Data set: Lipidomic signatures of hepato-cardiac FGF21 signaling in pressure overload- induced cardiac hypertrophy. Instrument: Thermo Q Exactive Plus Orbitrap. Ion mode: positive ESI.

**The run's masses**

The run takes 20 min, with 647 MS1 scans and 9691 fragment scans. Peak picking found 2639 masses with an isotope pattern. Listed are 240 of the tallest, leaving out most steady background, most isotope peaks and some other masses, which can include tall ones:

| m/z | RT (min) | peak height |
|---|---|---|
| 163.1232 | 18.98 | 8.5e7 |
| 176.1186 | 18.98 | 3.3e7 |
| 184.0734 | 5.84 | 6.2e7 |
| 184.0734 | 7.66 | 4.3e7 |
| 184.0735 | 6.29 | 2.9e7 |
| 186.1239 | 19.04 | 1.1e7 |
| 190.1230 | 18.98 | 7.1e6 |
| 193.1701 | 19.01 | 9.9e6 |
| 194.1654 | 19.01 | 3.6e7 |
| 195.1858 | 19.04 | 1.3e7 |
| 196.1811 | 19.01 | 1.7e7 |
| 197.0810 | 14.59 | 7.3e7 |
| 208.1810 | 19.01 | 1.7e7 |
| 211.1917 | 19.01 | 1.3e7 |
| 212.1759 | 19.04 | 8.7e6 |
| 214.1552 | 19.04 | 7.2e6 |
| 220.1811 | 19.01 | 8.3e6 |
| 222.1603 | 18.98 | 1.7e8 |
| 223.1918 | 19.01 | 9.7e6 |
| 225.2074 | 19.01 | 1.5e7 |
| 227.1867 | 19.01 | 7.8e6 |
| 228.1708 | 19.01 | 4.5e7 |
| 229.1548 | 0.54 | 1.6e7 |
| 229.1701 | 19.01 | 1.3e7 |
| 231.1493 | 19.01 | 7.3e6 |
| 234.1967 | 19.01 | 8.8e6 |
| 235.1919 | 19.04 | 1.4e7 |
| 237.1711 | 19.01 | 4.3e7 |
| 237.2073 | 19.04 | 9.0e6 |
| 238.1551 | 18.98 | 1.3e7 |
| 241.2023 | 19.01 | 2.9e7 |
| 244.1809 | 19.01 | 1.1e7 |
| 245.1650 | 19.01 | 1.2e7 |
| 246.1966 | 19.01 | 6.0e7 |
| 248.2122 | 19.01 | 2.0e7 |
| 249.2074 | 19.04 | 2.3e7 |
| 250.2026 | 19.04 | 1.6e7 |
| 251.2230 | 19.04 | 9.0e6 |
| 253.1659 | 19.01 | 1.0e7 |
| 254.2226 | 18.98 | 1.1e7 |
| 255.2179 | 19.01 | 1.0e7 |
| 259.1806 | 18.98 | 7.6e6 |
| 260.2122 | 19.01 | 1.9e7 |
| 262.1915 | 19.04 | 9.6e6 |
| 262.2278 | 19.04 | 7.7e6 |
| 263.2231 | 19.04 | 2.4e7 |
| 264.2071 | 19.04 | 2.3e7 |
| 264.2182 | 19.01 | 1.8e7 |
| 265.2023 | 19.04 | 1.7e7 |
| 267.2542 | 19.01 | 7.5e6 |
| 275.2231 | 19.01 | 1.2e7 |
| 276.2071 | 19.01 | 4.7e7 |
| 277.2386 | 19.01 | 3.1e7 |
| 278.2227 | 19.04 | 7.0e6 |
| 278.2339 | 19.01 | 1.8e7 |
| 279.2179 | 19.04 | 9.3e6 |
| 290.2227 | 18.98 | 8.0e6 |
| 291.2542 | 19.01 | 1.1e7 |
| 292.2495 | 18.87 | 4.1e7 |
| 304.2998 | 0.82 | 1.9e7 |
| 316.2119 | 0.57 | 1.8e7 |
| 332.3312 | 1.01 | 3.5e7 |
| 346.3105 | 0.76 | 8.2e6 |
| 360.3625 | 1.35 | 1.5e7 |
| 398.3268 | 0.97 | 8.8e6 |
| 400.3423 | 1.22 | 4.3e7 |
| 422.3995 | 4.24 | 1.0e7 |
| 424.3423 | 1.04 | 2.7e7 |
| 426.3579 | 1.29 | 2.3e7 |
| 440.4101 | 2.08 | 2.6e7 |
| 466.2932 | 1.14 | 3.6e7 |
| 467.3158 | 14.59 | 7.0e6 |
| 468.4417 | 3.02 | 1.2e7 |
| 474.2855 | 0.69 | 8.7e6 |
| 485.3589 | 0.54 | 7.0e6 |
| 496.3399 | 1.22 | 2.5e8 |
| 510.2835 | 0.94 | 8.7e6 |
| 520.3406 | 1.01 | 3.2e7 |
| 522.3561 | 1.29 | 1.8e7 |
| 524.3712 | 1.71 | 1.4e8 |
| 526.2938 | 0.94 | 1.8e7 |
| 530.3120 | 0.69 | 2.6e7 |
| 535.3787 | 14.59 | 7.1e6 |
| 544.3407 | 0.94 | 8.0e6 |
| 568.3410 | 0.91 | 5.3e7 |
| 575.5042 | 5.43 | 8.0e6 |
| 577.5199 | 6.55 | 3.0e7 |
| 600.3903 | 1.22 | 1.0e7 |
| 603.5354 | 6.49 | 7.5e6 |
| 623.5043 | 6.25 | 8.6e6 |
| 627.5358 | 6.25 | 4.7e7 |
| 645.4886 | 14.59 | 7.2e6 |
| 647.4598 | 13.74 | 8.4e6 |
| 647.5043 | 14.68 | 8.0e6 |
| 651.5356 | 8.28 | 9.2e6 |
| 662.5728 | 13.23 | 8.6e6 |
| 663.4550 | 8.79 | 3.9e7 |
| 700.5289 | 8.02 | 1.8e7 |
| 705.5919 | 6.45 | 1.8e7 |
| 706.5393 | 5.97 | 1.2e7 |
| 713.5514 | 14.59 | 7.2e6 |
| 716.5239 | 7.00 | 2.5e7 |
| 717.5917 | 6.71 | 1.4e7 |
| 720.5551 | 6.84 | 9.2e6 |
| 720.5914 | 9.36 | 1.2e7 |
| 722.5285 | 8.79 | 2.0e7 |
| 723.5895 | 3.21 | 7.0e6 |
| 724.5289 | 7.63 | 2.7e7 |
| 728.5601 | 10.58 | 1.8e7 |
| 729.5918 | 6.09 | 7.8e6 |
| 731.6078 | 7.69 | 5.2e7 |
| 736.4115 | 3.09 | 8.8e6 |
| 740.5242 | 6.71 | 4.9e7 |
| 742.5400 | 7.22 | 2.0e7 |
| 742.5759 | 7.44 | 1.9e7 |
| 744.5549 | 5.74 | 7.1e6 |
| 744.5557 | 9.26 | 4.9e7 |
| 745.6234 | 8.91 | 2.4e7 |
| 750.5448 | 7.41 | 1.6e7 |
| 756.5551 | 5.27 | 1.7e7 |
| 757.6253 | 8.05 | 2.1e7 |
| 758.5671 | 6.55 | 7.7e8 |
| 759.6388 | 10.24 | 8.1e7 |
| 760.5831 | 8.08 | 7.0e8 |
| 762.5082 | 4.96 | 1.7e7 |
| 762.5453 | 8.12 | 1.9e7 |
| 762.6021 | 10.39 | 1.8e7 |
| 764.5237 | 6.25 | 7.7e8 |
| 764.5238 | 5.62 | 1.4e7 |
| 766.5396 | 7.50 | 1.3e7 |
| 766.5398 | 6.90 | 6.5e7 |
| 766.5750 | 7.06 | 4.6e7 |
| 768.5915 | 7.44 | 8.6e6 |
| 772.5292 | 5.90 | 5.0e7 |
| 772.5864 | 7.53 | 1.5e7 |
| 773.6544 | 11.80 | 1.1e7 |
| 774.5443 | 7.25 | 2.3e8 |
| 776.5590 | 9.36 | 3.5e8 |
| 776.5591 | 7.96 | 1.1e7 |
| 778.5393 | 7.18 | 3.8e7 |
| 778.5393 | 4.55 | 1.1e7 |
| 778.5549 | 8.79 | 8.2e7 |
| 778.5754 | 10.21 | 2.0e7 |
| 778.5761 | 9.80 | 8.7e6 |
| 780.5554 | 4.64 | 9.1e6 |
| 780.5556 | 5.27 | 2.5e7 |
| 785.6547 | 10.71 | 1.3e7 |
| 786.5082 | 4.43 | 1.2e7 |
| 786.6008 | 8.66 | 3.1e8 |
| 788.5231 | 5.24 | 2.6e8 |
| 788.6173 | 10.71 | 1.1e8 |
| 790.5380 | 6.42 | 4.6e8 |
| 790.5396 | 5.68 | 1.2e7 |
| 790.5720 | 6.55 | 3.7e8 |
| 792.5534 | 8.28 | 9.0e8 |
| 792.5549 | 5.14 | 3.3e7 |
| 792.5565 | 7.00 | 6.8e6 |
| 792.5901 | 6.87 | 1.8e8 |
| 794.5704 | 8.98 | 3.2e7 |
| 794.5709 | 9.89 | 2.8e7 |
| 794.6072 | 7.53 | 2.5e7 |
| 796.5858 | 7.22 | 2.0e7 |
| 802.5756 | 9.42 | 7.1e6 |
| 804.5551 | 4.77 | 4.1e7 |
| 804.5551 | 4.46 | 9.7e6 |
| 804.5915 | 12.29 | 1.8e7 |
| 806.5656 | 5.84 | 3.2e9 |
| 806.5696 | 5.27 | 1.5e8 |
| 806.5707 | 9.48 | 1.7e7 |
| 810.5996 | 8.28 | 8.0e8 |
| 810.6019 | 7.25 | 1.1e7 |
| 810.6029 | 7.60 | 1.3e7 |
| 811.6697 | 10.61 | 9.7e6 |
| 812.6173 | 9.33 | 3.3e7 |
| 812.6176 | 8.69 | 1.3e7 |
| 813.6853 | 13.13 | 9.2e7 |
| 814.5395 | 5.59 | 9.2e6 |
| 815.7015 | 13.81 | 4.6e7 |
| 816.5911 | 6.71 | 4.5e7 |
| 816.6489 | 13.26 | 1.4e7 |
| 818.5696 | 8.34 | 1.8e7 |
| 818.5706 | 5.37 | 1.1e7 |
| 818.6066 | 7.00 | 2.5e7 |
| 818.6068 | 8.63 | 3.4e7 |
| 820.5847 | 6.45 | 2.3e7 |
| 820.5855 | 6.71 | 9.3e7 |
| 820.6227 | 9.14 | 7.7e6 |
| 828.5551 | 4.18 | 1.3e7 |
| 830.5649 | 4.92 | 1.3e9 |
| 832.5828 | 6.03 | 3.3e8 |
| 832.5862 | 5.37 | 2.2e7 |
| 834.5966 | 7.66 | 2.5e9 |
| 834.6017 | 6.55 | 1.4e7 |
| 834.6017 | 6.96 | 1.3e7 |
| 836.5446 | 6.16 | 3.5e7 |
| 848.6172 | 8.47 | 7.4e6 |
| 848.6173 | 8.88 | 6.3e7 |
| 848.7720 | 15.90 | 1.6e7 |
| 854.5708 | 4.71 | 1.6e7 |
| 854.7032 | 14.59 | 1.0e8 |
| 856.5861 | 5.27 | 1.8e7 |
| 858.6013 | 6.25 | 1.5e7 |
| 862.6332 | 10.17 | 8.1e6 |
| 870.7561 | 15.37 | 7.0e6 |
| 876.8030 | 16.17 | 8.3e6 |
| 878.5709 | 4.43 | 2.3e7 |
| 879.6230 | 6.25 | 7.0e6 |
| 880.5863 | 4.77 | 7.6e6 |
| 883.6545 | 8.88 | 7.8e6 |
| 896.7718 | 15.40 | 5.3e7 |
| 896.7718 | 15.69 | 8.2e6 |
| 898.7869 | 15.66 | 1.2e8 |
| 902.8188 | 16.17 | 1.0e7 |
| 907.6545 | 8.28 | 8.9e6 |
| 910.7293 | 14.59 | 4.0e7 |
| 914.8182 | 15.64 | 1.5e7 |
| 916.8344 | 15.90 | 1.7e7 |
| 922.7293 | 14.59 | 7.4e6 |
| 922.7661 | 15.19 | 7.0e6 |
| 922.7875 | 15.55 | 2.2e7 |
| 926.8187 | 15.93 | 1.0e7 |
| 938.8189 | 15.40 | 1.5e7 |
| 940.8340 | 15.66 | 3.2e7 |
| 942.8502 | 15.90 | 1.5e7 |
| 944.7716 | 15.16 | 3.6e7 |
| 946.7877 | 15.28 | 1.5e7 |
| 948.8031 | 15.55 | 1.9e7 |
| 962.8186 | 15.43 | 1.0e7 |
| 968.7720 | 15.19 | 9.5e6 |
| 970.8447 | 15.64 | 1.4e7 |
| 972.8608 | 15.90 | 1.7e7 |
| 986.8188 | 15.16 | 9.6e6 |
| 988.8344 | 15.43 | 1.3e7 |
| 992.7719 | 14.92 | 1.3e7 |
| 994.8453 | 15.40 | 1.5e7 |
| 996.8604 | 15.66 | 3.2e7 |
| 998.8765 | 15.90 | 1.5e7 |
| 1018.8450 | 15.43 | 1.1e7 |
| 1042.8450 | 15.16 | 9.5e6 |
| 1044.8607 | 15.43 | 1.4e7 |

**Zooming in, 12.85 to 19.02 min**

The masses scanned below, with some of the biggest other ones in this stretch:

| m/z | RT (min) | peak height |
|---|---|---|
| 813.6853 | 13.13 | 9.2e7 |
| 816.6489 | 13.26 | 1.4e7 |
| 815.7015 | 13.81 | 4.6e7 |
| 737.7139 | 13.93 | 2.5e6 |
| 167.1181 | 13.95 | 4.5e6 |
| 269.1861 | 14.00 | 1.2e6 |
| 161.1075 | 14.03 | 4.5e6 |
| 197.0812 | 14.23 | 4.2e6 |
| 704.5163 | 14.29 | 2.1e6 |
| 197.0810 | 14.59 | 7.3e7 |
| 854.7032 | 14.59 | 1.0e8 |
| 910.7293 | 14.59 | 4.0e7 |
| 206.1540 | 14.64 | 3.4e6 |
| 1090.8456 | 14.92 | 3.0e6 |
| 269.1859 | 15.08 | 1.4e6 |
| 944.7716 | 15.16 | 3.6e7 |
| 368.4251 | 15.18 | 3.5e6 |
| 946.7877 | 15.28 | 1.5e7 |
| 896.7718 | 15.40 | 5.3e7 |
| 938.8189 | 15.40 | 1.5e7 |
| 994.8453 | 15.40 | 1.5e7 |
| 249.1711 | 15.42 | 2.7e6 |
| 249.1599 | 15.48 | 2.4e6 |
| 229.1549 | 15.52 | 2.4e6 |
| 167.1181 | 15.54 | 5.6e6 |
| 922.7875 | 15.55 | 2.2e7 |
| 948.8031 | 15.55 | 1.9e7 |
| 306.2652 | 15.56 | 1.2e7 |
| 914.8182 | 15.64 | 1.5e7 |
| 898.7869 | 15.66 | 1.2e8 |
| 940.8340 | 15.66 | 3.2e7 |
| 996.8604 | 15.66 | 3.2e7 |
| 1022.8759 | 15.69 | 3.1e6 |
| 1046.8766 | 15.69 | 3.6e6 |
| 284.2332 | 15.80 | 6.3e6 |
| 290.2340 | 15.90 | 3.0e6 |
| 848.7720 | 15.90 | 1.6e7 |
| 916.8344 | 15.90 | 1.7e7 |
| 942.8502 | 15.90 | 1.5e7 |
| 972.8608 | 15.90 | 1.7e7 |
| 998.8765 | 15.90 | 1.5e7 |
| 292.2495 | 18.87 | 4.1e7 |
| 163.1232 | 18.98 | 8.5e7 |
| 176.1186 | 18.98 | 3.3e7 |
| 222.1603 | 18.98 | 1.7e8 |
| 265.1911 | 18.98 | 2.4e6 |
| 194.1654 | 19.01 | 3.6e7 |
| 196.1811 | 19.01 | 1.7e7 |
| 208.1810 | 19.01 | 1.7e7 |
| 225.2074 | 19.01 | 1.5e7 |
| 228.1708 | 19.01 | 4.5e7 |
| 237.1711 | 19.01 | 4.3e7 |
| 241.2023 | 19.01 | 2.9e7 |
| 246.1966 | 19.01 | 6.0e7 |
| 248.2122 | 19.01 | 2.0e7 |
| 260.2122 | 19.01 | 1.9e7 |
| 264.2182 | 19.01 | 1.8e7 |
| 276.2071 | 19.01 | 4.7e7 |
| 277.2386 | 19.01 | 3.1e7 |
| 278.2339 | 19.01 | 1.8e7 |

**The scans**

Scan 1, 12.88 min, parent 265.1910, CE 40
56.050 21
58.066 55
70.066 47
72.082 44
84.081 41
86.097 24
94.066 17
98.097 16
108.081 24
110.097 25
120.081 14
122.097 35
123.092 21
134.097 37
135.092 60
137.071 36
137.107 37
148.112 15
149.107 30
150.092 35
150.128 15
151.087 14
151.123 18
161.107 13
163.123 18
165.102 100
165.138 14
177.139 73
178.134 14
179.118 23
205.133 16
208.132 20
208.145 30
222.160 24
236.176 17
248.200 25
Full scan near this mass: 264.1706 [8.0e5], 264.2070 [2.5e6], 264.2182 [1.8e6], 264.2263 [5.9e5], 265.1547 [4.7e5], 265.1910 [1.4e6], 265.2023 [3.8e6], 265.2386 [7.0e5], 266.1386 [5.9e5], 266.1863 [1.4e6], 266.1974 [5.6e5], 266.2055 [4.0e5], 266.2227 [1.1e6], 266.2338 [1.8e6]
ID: Best ion formula, uncertain: C15H25N2O2+. The spectrum may be mixed.
Chance of each structure for C15H24N2O2 [M+H]+:
- 0.10 Oxymatrine, O=C1CCCC2C3CCC[N+]4([O-])CCCC(CN12)C34
- 0.90 not listed
Peaks:
- 177.139 = C11H17N2+ (C4H8O2 lost)
- 165.102 = C9H13N2O+
- 151.123 = C9H15N2+
- 151.087 = C8H11N2O+
- 150.128 = C10H16N+
- 150.092 = C9H12NO+
- 149.107 = C9H13N2+
- 137.107 = C8H13N2+
- 137.071 = C7H9N2O+
- 123.092 = C7H11N2+
- 110.097 = C7H12N+
- 108.081 = C7H10N+
- 98.097 = C6H12N+
- 94.066 = C6H8N+
- 86.097 = C5H12N+
- 84.081 = C5H10N+
- 72.082 = C4H10N+
- 70.066 = C4H8N+
- 58.066 = C3H8N+
- 56.050 = C3H6N+

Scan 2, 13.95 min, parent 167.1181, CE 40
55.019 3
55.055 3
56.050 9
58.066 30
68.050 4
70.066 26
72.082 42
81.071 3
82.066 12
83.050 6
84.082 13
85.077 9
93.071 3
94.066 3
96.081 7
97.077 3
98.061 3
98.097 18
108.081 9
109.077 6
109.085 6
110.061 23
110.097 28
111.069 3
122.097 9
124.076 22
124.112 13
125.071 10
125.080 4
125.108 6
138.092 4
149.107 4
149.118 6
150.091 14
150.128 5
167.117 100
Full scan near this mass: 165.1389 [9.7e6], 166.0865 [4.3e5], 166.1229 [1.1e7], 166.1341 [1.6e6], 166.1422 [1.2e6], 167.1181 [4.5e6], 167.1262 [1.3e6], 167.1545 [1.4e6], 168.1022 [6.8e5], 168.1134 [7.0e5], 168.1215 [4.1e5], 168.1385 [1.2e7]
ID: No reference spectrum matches. No confident formula. Mass differences fit NH3 to 150.091, C2H2O to 125.108, C3H6 to 125.071, HNCO to 124.112. Small ions: 138.092 C8H12NO+, 125.108 C7H13N2+, 125.071 C6H9N2O+, 124.112 C8H14N+, 124.076 C7H10NO+, 110.097 C7H12N+, 110.061 C6H8NO+, 109.077 C6H9N2+, 108.081 C7H10N+, 98.097 C6H12N+, 98.061 C5H8NO+, 97.077 C5H9N2+, 96.081 C6H10N+, 94.066 C6H8N+, 93.071 C7H9+, 85.077 C4H9N2+, 84.082 C5H10N+, 83.050 C5H7O+, 82.066 C5H8N+, 81.071 C6H9+, 72.082 C4H10N+, 70.066 C4H8N+, 68.050 C4H6N+. Often a marker: 84.082 (lysine or pipecolate immonium), 70.066 (proline immonium); isomers are possible.

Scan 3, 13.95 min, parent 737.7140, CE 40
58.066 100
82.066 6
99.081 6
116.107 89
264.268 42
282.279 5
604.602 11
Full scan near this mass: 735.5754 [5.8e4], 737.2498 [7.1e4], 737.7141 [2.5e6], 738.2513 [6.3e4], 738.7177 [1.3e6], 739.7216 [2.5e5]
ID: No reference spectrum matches. No confident formula. Small ions: 116.107 C6H14NO+, 99.081 C6H11O+, 82.066 C5H8N+.

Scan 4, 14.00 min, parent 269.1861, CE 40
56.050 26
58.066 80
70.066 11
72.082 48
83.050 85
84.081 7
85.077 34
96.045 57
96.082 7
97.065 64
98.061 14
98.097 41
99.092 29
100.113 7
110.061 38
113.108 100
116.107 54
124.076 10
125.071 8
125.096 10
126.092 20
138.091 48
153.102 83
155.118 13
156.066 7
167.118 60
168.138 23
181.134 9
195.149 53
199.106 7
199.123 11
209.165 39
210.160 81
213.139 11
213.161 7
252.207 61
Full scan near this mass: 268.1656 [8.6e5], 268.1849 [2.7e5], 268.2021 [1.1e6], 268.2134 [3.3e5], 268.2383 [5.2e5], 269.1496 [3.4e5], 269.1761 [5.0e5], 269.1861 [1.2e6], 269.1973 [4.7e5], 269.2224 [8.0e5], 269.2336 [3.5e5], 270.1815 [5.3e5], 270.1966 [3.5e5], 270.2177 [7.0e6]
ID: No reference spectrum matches. No confident formula. Mass differences fit C2H4O2 to 209.165. Small ions: 156.066 C7H10NO3+, 126.092 C7H12NO+, 125.096 C8H13O+, 125.071 C6H9N2O+, 124.076 C7H10NO+, 116.107 C6H14NO+, 113.108 C6H13N2+, 110.061 C6H8NO+, 100.113 C6H14N+, 99.092 C5H11N2+, 98.097 C6H12N+, 98.061 C5H8NO+, 97.065 C6H9O+, 96.082 C6H10N+, 96.045 C5H6NO+, 85.077 C4H9N2+, 84.081 C5H10N+, 83.050 C5H7O+, 72.082 C4H10N+, 70.066 C4H8N+. The spectrum may be mixed.

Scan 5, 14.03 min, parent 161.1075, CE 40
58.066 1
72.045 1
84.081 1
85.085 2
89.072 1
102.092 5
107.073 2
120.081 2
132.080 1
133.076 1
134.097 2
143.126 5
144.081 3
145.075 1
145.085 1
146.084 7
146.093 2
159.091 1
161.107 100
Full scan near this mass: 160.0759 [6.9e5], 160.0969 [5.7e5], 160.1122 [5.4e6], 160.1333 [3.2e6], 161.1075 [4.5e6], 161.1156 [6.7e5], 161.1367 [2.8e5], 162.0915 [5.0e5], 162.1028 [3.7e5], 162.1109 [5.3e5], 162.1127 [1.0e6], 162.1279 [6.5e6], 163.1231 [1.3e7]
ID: Best ion formula, uncertain: C10H13N2+. This spectrum alone may not be enough to confirm it.
Chance of each structure for C10H12N2 [M+H]+:
- 0.11 Anatabine, C1=CCC(c2cccnc2)NC1
- 0.03 Tryptamine, NCCc1c[nH]c2ccccc12
- 0.86 not listed
Peaks:
- 161.107 = C10H13N2+ (precursor)
- 146.084 = C9H10N2+•
- 144.081 = C10H10N+ (NH3 lost)
- 133.076 = C8H9N2+ (C2H4 lost)
- 107.073 = C7H9N+•
- 84.081 = C5H10N+ (C5H3N lost)
- 58.066 = C3H8N+

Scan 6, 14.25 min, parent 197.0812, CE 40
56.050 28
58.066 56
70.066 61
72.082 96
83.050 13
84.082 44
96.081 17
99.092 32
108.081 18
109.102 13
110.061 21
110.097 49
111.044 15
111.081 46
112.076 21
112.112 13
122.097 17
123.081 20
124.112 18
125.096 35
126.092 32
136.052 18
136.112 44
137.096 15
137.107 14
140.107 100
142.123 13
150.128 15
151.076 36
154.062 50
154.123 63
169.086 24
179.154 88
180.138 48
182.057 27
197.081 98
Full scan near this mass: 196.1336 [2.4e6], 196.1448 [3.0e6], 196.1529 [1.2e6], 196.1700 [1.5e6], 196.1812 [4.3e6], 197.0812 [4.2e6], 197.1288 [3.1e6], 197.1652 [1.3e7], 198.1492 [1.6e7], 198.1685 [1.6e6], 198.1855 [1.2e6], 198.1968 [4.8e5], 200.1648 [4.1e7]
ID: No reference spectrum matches. No confident formula. Mass differences fit CH2O2 to 151.076, C3H2O3 to 111.081. Small ions: 125.096 C8H13O+, 111.081 C7H11O+, 111.044 C6H7O2+, 109.102 C8H13+, 83.050 C5H7O+. The spectrum may be mixed.

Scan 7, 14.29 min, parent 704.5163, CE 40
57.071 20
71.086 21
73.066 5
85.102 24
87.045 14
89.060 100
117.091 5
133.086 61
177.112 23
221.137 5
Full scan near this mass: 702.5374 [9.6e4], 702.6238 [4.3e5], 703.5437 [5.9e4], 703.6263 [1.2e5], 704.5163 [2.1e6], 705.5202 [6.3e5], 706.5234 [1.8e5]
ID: Tentatively CCCCCCCCCCOCCOCCOCCOCCOCCOCCOCCOCCOCCOCCOCCOCCO or a related isomer (C34H70O13, [M+NH4]+). Likely class: Organooxygen compounds.
Chance of each structure for C34H70O13 [M+NH4]+:
- 0.35 CCCCCCCCCCOCCOCCOCCOCCOCCOCCOCCOCCOCCOCCOCCOCCO
- 0.65 not listed
Peaks:
- 177.112 = C8H17O4+
- 133.086 = C6H13O3+
- 117.091 = C6H13O2+
- 89.060 = C4H9O2+
- 87.045 = C4H7O2+
- 85.102 = C6H13+
- 73.066 = C4H9O+
- 71.086 = C5H11+
- 57.071 = C4H9+

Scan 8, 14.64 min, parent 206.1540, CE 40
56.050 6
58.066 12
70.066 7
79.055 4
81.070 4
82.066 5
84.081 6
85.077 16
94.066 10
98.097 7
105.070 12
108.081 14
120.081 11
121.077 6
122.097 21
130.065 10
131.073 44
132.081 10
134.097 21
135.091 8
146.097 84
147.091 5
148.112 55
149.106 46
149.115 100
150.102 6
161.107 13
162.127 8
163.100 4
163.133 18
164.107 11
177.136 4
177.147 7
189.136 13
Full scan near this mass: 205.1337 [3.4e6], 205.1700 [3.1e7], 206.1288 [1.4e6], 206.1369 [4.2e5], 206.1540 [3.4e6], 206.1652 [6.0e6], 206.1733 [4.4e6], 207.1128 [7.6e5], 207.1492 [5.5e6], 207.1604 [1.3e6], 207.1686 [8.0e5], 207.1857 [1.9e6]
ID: Ion C13H20NO+, likely [M+H]+ of C13H19NO; structure open. The spectrum may be mixed.
Chance of each structure for C13H19NO [M+H]+:
- 0.41 CC(=O)CC(C)NCCc1ccccc1
- 0.59 not listed
Peaks:
- 148.112 = C10H14N+ (C3H6O lost)
- 146.097 = C10H12N+ (C3H8O lost)
- 132.081 = C9H10N+ (C4H10O lost)
- 131.073 = C9H9N+•
- 108.081 = C7H10N+ (C6H10O lost)
- 105.070 = C8H9+
- 98.097 = C6H12N+
- 94.066 = C6H8N+
- 84.081 = C5H10N+
- 82.066 = C5H8N+
- 81.070 = C6H9+
- 79.055 = C6H7+
- 70.066 = C4H8N+
- 58.066 = C3H8N+
- 56.050 = C3H6N+

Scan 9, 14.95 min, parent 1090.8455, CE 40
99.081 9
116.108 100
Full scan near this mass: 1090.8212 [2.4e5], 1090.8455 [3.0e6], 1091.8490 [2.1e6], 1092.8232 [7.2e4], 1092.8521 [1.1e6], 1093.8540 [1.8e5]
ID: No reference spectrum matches. No confident formula. Small ions: 116.108 C6H14NO+, 99.081 C6H11O+.

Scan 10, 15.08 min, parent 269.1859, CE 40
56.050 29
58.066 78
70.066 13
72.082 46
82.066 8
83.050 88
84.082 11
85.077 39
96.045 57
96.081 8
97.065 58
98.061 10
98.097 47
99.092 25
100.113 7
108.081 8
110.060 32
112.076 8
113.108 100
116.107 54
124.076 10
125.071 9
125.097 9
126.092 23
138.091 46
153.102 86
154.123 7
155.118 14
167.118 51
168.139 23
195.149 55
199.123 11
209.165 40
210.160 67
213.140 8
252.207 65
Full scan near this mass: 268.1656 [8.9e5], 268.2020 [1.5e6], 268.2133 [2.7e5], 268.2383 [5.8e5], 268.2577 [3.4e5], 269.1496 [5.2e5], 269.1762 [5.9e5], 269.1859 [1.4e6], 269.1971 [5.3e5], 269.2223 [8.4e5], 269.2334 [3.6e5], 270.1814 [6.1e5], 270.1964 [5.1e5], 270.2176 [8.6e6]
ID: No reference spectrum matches. No confident formula. Mass differences fit C2H4O2 to 209.165. Small ions: 126.092 C7H12NO+, 125.097 C8H13O+, 125.071 C6H9N2O+, 124.076 C7H10NO+, 116.107 C6H14NO+, 113.108 C6H13N2+, 112.076 C6H10NO+, 110.060 C6H8NO+, 108.081 C7H10N+, 100.113 C6H14N+, 99.092 C5H11N2+, 98.097 C6H12N+, 98.061 C5H8NO+, 97.065 C6H9O+, 96.081 C6H10N+, 96.045 C5H6NO+, 85.077 C4H9N2+, 84.082 C5H10N+, 83.050 C5H7O+, 82.066 C5H8N+, 72.082 C4H10N+, 70.066 C4H8N+. The spectrum may be mixed.

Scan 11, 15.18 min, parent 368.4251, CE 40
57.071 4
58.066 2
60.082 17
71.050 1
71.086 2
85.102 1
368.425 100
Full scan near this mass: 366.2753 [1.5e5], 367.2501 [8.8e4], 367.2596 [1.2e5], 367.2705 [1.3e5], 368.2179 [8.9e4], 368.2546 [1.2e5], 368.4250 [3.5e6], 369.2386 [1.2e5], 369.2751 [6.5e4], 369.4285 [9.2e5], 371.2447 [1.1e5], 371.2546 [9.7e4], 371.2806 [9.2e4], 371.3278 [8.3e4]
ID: Likely docosyl(trimethyl)azanium, CCCCCCCCCCCCCCCCCCCCCC[N+](C)(C)C or a close isomer (C25H54N, [M]+). Likely class: Organonitrogen compounds.
Peaks:
- 368.425 = C25H54N+ (precursor)
- 85.102 = C6H13+
- 71.086 = C5H11+
- 60.082 = C3H10N+
- 58.066 = C3H8N+
- 57.071 = C4H9+

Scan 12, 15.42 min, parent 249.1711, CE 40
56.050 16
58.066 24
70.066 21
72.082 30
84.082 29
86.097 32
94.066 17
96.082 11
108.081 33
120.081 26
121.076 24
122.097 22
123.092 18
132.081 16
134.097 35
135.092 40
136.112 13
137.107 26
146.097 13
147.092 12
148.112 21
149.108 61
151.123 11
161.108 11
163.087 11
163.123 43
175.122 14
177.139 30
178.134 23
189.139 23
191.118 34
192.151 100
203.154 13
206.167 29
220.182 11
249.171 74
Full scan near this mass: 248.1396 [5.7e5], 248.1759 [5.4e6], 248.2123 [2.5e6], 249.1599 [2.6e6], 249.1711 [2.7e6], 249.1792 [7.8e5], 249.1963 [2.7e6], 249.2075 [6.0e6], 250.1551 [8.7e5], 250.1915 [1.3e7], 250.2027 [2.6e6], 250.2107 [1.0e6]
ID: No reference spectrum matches. No confident formula. Small ions: 161.108 C10H13N2+, 149.108 C9H13N2+, 137.107 C8H13N2+, 136.112 C9H14N+, 132.081 C9H10N+, 123.092 C7H11N2+, 121.076 C7H9N2+, 108.081 C7H10N+, 96.082 C6H10N+, 94.066 C6H8N+, 86.097 C5H12N+, 84.082 C5H10N+, 72.082 C4H10N+, 70.066 C4H8N+. Often a marker: 86.097 (leucine or isoleucine immonium), 84.082 (lysine or pipecolate immonium), 70.066 (proline immonium); isomers are possible. The spectrum may be mixed.

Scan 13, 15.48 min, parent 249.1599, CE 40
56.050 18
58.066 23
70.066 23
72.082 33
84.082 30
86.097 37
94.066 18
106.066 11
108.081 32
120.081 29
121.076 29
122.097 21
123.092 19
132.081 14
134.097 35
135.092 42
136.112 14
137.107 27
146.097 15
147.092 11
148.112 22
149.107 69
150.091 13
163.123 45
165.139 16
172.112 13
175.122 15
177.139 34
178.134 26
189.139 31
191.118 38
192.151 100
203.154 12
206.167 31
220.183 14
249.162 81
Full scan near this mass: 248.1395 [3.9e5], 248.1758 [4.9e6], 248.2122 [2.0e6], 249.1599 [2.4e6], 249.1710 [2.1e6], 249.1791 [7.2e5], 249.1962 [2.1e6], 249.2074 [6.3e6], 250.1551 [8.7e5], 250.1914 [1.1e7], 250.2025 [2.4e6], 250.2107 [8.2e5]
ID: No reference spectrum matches. No confident formula. Mass differences fit C2H4O2 to 189.139. Small ions: 165.139 C10H17N2+, 147.092 C9H11N2+, 146.097 C10H12N+, 137.107 C8H13N2+, 132.081 C9H10N+, 123.092 C7H11N2+, 121.076 C7H9N2+, 108.081 C7H10N+, 106.066 C7H8N+, 94.066 C6H8N+, 86.097 C5H12N+, 84.082 C5H10N+, 72.082 C4H10N+, 70.066 C4H8N+. Often a marker: 86.097 (leucine or isoleucine immonium), 84.082 (lysine or pipecolate immonium), 70.066 (proline immonium); isomers are possible. The spectrum may be mixed.

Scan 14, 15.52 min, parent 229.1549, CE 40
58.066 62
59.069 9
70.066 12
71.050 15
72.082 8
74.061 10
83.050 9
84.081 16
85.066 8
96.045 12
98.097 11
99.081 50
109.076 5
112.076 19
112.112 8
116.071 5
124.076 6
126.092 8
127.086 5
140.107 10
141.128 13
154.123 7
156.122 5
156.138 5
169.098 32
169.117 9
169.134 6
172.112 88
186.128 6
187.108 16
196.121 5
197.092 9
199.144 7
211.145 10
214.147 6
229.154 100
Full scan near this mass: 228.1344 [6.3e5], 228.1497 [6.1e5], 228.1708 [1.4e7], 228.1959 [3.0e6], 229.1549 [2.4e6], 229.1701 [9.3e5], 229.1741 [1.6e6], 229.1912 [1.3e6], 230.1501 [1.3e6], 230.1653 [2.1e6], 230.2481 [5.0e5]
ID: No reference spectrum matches. No confident formula. Small ions: 126.092 C7H12NO+, 124.076 C7H10NO+, 116.071 C5H10NO2+, 112.112 C7H14N+, 112.076 C6H10NO+, 109.076 C6H9N2+, 99.081 C6H11O+, 98.097 C6H12N+, 96.045 C5H6NO+, 85.066 C5H9O+, 84.081 C5H10N+, 83.050 C5H7O+, 74.061 C3H8NO+, 72.082 C4H10N+, 71.050 C4H7O+, 70.066 C4H8N+. Often a marker: 84.081 (lysine or pipecolate immonium); isomers are possible. The spectrum may be mixed.

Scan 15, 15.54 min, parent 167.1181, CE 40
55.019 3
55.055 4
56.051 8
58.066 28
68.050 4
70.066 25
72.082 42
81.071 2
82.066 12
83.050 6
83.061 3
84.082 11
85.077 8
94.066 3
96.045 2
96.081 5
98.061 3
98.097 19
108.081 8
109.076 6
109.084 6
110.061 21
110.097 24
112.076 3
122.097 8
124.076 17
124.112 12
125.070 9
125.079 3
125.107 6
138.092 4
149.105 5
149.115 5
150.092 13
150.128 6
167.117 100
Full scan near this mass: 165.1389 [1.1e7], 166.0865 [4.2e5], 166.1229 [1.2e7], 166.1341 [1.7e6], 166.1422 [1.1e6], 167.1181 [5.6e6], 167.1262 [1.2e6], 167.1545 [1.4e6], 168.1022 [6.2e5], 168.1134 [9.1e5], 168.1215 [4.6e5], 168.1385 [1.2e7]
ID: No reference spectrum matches. No confident formula. Mass differences fit NH3 to 150.092, C3H6 to 125.070, HNCO to 124.112. Small ions: 138.092 C8H12NO+, 124.112 C8H14N+, 124.076 C7H10NO+, 112.076 C6H10NO+, 110.097 C7H12N+, 110.061 C6H8NO+, 108.081 C7H10N+, 98.097 C6H12N+, 98.061 C5H8NO+, 96.081 C6H10N+, 96.045 C5H6NO+, 94.066 C6H8N+, 85.077 C4H9N2+, 84.082 C5H10N+, 83.061 C4H7N2+, 83.050 C5H7O+, 82.066 C5H8N+, 81.071 C6H9+, 72.082 C4H10N+, 70.066 C4H8N+, 68.050 C4H6N+. Often a marker: 84.082 (lysine or pipecolate immonium), 70.066 (proline immonium); isomers are possible.

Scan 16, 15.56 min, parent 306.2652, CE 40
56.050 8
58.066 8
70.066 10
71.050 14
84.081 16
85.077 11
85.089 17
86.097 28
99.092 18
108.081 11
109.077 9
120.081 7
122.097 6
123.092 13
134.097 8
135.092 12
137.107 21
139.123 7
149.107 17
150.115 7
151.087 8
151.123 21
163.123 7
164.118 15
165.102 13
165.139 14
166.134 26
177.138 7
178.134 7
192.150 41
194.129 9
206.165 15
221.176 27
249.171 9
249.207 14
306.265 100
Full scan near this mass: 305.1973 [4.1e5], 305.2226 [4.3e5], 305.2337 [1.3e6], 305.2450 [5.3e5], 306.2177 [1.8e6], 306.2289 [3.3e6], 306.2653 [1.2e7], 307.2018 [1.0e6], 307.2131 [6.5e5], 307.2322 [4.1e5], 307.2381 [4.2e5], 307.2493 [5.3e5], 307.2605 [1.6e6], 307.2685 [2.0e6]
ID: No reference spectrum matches. No confident formula. Small ions: 165.139 C10H17N2+, 164.118 C9H14N3+, 149.107 C9H13N2+, 123.092 C7H11N2+, 109.077 C6H9N2+, 99.092 C5H11N2+, 86.097 C5H12N+, 85.077 C4H9N2+, 84.081 C5H10N+, 71.050 C4H7O+, 70.066 C4H8N+, 58.066 C3H8N+. Often a marker: 86.097 (leucine or isoleucine immonium), 84.081 (lysine or pipecolate immonium), 70.066 (proline immonium); isomers are possible.

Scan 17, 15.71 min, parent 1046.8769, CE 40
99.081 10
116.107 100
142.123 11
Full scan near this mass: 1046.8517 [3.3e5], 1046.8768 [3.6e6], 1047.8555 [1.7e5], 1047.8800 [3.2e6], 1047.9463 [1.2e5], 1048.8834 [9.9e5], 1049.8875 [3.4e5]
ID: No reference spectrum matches. No confident formula. Small ions: 116.107 C6H14NO+, 99.081 C6H11O+.

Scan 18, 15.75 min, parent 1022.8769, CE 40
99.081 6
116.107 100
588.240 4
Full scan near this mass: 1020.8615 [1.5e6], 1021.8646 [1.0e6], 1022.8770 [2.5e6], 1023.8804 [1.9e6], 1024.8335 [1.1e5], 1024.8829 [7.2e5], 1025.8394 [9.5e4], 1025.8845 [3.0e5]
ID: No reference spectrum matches. No confident formula. Small ions: 116.107 C6H14NO+, 99.081 C6H11O+.

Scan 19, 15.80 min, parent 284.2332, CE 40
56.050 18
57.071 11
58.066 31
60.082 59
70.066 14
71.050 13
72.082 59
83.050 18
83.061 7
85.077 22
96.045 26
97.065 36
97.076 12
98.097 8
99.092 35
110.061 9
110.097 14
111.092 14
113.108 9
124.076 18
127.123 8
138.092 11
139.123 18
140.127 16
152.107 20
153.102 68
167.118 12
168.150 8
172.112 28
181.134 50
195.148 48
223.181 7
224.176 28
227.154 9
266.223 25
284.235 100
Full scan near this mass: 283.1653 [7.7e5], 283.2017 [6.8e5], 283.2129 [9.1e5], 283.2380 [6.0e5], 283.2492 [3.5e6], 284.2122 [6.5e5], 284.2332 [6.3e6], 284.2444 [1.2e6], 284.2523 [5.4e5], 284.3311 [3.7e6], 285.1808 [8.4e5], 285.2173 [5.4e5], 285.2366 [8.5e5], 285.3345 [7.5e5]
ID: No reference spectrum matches. No confident formula. Mass differences fit H2O to 266.223. Small ions: 168.150 C9H18N3+, 138.092 C8H12NO+, 127.123 C7H15N2+, 124.076 C7H10NO+, 113.108 C6H13N2+, 111.092 C6H11N2+, 110.097 C7H12N+, 110.061 C6H8NO+, 99.092 C5H11N2+, 98.097 C6H12N+, 97.076 C5H9N2+, 97.065 C6H9O+, 96.045 C5H6NO+, 85.077 C4H9N2+, 83.061 C4H7N2+, 83.050 C5H7O+, 72.082 C4H10N+, 71.050 C4H7O+, 70.066 C4H8N+. Often a marker: 70.066 (proline immonium); isomers are possible. The spectrum may be mixed.

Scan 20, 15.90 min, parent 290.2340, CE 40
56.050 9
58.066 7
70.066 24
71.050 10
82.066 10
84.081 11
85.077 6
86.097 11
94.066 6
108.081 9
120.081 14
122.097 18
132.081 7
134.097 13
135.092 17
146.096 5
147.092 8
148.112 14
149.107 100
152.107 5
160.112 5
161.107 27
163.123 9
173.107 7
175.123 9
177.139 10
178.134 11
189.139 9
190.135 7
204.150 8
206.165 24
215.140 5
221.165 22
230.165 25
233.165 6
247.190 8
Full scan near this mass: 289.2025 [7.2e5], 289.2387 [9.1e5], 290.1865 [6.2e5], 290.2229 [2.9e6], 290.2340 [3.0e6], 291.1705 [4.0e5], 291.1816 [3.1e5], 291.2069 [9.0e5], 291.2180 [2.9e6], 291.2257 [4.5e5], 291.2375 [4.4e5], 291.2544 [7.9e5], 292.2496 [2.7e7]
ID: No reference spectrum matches. No confident formula. Small ions: 86.097 C5H12N+, 85.077 C4H9N2+, 84.081 C5H10N+, 82.066 C5H8N+, 71.050 C4H7O+, 70.066 C4H8N+. Often a marker: 70.066 (proline immonium); isomers are possible. The spectrum may be mixed.

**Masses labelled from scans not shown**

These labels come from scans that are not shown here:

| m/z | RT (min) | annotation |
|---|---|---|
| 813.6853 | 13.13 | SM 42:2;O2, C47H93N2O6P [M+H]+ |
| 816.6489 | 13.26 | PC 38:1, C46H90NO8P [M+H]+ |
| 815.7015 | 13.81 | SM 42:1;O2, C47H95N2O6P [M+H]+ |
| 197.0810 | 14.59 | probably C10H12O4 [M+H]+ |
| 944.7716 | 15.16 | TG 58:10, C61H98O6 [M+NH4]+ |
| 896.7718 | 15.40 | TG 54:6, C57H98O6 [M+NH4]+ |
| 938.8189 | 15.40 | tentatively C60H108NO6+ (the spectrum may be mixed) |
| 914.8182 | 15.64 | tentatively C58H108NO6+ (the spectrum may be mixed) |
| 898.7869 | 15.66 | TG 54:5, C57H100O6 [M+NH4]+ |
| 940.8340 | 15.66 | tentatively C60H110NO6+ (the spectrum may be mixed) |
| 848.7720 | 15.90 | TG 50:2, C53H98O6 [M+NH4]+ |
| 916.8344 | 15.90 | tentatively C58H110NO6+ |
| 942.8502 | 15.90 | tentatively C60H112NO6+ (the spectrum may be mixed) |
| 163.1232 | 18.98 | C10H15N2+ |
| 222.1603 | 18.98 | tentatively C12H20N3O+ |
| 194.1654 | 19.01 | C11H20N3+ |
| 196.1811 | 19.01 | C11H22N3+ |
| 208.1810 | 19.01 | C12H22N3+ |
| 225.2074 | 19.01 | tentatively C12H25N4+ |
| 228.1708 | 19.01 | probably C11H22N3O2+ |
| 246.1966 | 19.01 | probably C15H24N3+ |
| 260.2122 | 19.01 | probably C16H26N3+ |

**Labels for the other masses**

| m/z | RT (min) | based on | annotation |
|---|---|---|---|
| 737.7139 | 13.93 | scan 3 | unknown |
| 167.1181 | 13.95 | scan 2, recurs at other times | unknown (perhaps background, or a peak's tail) |
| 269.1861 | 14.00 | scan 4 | unknown |
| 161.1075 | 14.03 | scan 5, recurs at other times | tentatively C10H13N2+ (perhaps background, or a peak's tail) |
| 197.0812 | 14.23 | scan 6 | unknown |
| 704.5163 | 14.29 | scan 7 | tentatively CCCCCCCCCCOCCOCCOCCOCCOCCOCCOCCOCCOCCOCCOCCOCCO or an isomer, C34H70O13 [M+NH4]+, usually a lab contaminant |
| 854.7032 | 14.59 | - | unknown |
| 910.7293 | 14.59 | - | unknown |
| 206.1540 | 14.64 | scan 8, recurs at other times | probably C13H19NO [M+H]+ (the spectrum may be mixed) (perhaps background, or a peak's tail) |
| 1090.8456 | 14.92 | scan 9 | unknown |
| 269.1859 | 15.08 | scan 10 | unknown |
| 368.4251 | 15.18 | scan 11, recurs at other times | likely docosyl(trimethyl)azanium or an isomer, C25H54N [M]+, usually a lab contaminant (perhaps background, or a peak's tail) |
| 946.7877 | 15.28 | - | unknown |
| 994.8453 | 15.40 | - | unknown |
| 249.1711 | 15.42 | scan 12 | unknown |
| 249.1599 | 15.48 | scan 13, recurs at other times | unknown (perhaps background, or a peak's tail) |
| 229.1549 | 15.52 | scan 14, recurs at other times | unknown (perhaps background, or a peak's tail) |
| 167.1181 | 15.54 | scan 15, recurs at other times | unknown (perhaps background, or a peak's tail) |
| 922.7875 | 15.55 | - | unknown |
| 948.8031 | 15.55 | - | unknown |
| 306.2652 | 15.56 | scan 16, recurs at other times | unknown (perhaps background, or a peak's tail) |
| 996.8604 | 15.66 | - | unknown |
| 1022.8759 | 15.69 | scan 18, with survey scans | probably an isotope peak of 1020.8608 |
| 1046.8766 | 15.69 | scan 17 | unknown |
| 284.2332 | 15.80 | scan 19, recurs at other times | unknown (perhaps background, or a peak's tail) |
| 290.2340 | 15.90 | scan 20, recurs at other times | unknown (perhaps background, or a peak's tail) |
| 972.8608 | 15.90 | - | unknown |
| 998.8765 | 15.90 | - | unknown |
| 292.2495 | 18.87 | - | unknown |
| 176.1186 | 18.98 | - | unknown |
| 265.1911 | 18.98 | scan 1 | tentatively C15H25N2O2+ (the spectrum may be mixed) |
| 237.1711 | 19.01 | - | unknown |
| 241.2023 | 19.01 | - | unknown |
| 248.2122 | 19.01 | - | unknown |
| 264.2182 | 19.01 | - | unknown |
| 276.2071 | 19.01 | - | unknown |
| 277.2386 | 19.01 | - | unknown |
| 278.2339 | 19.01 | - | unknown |